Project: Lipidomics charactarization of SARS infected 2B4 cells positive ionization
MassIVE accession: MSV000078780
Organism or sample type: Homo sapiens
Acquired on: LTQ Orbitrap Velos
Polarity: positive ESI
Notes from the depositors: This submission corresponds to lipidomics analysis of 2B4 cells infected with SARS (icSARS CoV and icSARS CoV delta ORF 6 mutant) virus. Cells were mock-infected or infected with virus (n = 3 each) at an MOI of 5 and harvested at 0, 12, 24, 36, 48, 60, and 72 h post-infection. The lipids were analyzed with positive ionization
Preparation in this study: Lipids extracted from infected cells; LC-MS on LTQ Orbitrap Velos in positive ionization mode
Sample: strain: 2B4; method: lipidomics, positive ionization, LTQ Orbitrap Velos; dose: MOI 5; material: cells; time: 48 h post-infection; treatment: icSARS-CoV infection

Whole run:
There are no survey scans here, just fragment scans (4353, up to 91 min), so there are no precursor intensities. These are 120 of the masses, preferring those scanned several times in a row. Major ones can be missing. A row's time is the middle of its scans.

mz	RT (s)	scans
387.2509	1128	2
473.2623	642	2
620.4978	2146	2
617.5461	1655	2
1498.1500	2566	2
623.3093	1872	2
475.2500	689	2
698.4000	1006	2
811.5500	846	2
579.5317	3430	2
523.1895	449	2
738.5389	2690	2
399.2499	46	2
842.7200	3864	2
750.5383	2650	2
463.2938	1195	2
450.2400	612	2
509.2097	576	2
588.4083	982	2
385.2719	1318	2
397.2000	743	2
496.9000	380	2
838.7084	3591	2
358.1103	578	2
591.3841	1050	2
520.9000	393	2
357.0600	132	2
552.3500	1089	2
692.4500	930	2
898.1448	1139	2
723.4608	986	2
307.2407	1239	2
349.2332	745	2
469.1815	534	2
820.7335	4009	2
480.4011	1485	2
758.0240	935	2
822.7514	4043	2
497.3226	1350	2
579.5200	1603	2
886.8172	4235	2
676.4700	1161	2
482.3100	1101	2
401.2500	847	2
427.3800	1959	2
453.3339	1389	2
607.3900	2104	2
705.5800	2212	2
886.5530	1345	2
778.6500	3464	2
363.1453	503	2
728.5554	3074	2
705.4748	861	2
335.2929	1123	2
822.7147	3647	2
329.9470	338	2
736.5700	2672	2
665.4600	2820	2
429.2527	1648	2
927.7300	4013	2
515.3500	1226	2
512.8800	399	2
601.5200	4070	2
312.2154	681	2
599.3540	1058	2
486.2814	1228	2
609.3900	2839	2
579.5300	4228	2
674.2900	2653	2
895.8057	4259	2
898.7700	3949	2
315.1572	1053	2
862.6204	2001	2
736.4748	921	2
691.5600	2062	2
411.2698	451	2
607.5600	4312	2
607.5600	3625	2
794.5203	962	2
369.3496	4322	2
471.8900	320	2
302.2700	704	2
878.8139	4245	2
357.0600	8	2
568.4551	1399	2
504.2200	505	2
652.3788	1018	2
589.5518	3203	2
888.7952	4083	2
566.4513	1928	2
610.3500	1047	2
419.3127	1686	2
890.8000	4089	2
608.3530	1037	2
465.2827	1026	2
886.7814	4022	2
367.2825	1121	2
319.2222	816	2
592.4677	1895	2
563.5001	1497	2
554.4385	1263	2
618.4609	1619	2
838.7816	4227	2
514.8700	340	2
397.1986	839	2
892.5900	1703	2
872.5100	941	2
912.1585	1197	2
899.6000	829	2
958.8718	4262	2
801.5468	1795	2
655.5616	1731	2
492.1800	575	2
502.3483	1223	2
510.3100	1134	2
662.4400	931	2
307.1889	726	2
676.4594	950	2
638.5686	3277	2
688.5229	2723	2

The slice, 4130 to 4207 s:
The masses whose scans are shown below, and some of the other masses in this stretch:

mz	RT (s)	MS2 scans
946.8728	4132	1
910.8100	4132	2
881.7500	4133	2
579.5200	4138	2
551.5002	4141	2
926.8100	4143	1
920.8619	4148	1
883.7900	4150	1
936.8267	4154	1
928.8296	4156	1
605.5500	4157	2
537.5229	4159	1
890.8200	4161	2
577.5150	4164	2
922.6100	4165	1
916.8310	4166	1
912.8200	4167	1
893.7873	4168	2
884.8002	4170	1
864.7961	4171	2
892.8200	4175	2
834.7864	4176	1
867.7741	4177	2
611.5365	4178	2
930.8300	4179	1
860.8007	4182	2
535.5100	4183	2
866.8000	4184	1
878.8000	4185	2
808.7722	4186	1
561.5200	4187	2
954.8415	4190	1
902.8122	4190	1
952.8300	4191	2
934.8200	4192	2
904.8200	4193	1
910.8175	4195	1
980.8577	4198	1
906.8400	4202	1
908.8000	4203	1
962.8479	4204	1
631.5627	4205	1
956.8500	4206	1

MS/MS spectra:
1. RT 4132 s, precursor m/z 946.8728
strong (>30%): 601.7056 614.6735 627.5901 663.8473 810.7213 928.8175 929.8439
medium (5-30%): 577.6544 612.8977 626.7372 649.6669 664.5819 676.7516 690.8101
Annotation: Tentative composition C60H116NO6+.

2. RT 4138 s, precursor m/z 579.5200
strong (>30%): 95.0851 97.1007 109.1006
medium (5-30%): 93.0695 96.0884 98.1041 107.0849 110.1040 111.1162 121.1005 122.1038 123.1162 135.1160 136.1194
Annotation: Low-mass fragments fit 135.1160 C10H15+, 123.1162 C9H15+, 121.1005 C9H13+, 111.1162 C8H15+, 109.1006 C8H13+, 107.0849 C8H11+, 97.1007 C7H13+, 95.0851 C7H11+, 93.0695 C7H9+.

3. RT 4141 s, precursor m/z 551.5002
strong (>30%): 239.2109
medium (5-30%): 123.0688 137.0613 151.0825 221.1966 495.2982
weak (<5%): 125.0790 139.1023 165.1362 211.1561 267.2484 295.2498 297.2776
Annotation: Ion formula C35H67O4+; adduct and structure open. This scan alone may not settle the call.

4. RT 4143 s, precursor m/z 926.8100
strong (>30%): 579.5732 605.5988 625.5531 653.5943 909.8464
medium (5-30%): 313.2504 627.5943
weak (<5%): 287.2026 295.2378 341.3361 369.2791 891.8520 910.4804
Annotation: Tentative composition C59H108NO6+. This scan alone may not settle the call. (p = 0.74).
Annotated peaks: m/z 625.5531 C42H73O3+; m/z 605.5988 C44H77+; m/z 579.5732 C41H73N+•; m/z 313.2504 C22H33O+

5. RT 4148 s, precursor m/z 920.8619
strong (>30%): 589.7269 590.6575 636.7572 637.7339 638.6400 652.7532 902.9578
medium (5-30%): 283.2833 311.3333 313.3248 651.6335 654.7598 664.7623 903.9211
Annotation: Ion formula C58H114NO6+; adduct and structure open. This scan alone may not settle the call.

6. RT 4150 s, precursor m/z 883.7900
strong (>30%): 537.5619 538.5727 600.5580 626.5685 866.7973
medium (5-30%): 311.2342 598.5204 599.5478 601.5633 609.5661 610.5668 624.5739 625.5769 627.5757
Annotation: Tentative composition C57H104NO5+. The selected precursor is its M+1 isotope peak.

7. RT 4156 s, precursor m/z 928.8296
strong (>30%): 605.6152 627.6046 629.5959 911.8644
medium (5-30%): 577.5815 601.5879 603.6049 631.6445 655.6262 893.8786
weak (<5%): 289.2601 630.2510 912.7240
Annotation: Tentative composition C59H110NO6+.

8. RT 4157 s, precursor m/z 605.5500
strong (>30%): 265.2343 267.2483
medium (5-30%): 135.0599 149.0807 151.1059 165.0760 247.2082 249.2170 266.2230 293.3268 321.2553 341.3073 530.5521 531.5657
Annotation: Ion formula C39H73O4+; adduct and structure open. This scan alone may not settle the call.

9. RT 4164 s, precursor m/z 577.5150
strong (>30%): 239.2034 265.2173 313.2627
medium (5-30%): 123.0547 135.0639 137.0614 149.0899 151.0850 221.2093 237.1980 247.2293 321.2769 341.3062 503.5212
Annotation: Tentative composition C37H69O4+. This scan alone may not settle the call.

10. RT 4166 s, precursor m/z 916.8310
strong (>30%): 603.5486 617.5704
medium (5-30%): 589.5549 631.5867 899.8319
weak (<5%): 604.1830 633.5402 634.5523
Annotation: C58H110NO6+; most likely C58H106O6 as [M+NH4]+. No structure assigned. This scan alone may not settle the call. (p = 0.90).
Annotated peaks: m/z 617.5704 C37H77O6+; m/z 589.5549 C39H73O3+

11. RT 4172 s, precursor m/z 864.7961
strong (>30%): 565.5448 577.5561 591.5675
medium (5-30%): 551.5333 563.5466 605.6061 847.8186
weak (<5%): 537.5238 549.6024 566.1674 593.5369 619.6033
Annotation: Ion formula C54H106NO6+; adduct and structure open. This scan alone may not settle the call.

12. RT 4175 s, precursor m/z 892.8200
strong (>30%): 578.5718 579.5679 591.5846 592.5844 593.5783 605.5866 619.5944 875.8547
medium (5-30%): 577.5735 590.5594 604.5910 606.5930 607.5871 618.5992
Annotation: Tentative composition C56H108NO6+. The selected precursor is its M+2 isotope peak.

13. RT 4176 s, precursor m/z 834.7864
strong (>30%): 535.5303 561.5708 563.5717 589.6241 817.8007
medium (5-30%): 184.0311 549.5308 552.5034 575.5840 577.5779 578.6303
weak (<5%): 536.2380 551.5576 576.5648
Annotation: Tentative composition C53H104NO5+. (p = 0.76).
Annotated peaks: m/z 589.6241 C41H81O+; m/z 563.5717 C38H75O2+

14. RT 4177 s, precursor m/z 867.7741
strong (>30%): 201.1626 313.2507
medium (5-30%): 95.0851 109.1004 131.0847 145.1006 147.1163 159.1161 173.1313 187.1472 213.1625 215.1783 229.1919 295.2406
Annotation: Tentative composition C57H103O5+. This scan alone may not settle the call. (p = 0.78).
Annotated peaks: m/z 313.2507 C22H33O+; m/z 295.2406 C22H31+; m/z 215.1783 C16H23+; m/z 213.1625 C16H21+; m/z 201.1626 C15H21+; m/z 187.1472 C14H19+; m/z 173.1313 C13H17+; m/z 159.1161 C12H15+; m/z 147.1163 C11H15+; m/z 145.1006 C11H13+; m/z 131.0847 C10H11+; m/z 109.1004 C8H13+; m/z 95.0851 C7H11+

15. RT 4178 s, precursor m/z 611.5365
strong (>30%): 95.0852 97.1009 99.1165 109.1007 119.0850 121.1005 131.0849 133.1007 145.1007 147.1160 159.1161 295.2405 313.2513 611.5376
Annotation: Tentative composition C41H71O3+. (p = 0.51).
Annotated peaks: m/z 611.5376 C41H71O3+ precursor; m/z 313.2513 C22H33O+; m/z 295.2405 C22H31+; m/z 159.1161 C12H15+; m/z 147.1160 C11H15+; m/z 145.1007 C11H13+; m/z 133.1007 C10H13+; m/z 131.0849 C10H11+; m/z 121.1005 C9H13+; m/z 119.0850 C9H11+; m/z 109.1007 C8H13+; m/z 99.1165 C7H15+; m/z 97.1009 C7H13+; m/z 95.0852 C7H11+

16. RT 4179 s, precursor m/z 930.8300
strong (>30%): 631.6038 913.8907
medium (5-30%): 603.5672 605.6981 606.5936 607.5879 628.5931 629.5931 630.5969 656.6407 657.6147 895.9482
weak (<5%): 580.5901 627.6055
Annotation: Tentative composition C59H110NO6+. The selected precursor is its M+2 isotope peak.

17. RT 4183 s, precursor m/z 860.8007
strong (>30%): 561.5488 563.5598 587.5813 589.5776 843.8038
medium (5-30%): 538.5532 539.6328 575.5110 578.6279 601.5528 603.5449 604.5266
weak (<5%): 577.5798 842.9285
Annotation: Tentative composition C55H106NO5+. This scan alone may not settle the call. (p = 0.73).
Annotated peaks: m/z 843.8038 C55H105NO4+•; m/z 604.5266 C38H70NO4+; m/z 601.5528 C40H73O3+; m/z 538.5532 C35H72NO2+

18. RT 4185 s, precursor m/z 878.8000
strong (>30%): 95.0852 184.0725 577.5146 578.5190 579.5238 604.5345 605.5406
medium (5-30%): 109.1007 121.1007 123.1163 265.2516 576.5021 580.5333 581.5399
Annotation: Low-mass fragments fit 123.1163 C9H15+, 121.1007 C9H13+, 109.1007 C8H13+, 95.0852 C7H11+.

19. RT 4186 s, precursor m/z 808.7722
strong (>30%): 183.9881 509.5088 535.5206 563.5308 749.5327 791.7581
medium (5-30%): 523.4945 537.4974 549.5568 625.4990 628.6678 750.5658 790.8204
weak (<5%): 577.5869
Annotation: Tentative composition C51H102NO5+. This scan alone may not settle the call. Much of the strong signal is not assigned to this ion.

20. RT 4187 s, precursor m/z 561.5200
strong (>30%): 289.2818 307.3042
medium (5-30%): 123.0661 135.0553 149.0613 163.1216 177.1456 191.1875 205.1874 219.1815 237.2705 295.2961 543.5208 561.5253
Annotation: Low-mass fragments fit 163.1216 C10H15N2+, 123.0661 C5H7N4+.

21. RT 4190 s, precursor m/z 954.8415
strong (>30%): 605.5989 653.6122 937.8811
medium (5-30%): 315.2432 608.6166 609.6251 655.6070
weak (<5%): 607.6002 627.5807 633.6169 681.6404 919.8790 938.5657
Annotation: Tentative composition C61H112NO6+. This scan alone may not settle the call.

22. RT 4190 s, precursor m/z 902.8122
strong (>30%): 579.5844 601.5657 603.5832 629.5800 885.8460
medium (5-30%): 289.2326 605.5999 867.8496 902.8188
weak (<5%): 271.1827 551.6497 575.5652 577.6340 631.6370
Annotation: Tentative composition C57H108NO6+.

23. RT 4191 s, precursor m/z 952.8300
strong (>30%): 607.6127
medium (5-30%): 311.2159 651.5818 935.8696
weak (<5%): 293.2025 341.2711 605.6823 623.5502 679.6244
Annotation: Tentative composition C61H110NO6+. (p = 0.85). Likely class: Glycerolipids.
Annotated peaks: m/z 607.6127 C44H79+

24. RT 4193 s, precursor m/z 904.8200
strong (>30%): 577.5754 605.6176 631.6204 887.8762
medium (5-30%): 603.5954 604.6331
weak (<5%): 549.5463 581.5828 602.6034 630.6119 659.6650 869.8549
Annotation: Tentative composition C57H108NO6+. The selected precursor is its M+2 isotope peak. (p = 0.89)

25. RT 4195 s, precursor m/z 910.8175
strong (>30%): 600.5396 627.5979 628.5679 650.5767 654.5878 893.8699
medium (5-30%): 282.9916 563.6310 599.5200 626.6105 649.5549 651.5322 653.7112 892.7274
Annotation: Tentative composition C59H108NO5+. This scan alone may not settle the call.

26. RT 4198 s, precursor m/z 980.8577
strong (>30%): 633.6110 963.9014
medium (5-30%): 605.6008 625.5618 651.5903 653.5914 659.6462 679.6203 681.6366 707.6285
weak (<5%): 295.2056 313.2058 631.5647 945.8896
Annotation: Tentative composition C63H114NO6+.

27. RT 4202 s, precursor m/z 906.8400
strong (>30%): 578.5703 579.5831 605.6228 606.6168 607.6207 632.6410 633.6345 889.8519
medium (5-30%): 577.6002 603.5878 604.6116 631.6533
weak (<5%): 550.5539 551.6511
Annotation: Tentative composition C57H112NO6+. This scan alone may not settle the call. (p = 0.75).
Annotated peaks: m/z 606.6168 C40H80NO2+; m/z 605.6228 C41H81O2+

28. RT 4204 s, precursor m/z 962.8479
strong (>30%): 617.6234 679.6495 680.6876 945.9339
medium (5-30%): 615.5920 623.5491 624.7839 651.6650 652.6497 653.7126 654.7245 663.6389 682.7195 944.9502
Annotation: Tentative composition C63H112NO5+. Another ion of the same compound would help confirm this.

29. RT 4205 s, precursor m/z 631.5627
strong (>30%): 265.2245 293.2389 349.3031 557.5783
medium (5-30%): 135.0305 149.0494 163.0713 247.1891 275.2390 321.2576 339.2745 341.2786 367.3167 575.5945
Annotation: Ion formula C41H75O4+; adduct and structure open. This scan alone may not settle the call. Much of the strong signal is not assigned to this ion.

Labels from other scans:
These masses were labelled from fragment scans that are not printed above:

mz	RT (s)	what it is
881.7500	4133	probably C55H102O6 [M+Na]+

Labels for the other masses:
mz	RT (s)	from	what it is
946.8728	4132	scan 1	tentatively C60H116NO6+
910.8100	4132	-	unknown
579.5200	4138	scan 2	unknown
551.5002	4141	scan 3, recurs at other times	probably C35H67O4+ (perhaps background, or a peak's tail)
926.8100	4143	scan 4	tentatively C59H108NO6+
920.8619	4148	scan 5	probably C58H114NO6+
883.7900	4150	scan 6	perhaps an isotope peak of C57H104NO5+
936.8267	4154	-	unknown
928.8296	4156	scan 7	tentatively C59H110NO6+
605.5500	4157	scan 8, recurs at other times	probably C39H73O4+ (perhaps background, or a peak's tail)
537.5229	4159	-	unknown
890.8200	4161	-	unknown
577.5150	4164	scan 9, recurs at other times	tentatively C37H69O4+ (perhaps background, or a peak's tail)
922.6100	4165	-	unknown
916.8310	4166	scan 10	probably C58H106O6 [M+NH4]+
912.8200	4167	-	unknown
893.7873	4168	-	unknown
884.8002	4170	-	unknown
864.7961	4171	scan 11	probably C54H106NO6+
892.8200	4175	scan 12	perhaps an isotope peak of C56H108NO6+
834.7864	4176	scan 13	tentatively C53H104NO5+
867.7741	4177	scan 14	tentatively C57H103O5+
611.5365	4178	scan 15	tentatively C41H71O3+
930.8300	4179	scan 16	perhaps an isotope peak of C59H110NO6+
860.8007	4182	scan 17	tentatively C55H106NO5+
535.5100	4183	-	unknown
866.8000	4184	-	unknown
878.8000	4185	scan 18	unknown
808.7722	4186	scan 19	tentatively C51H102NO5+ (the spectrum may be mixed)
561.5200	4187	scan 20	unknown
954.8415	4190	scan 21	tentatively C61H112NO6+
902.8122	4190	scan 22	tentatively C57H108NO6+
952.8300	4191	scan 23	tentatively C61H110NO6+
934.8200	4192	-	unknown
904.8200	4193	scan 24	perhaps an isotope peak of C57H108NO6+
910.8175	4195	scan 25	tentatively C59H108NO5+
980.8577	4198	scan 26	tentatively C63H114NO6+
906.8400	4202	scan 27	tentatively C57H112NO6+
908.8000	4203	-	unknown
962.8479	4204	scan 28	tentatively C63H112NO5+
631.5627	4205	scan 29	probably C41H75O4+ (the spectrum may be mixed)
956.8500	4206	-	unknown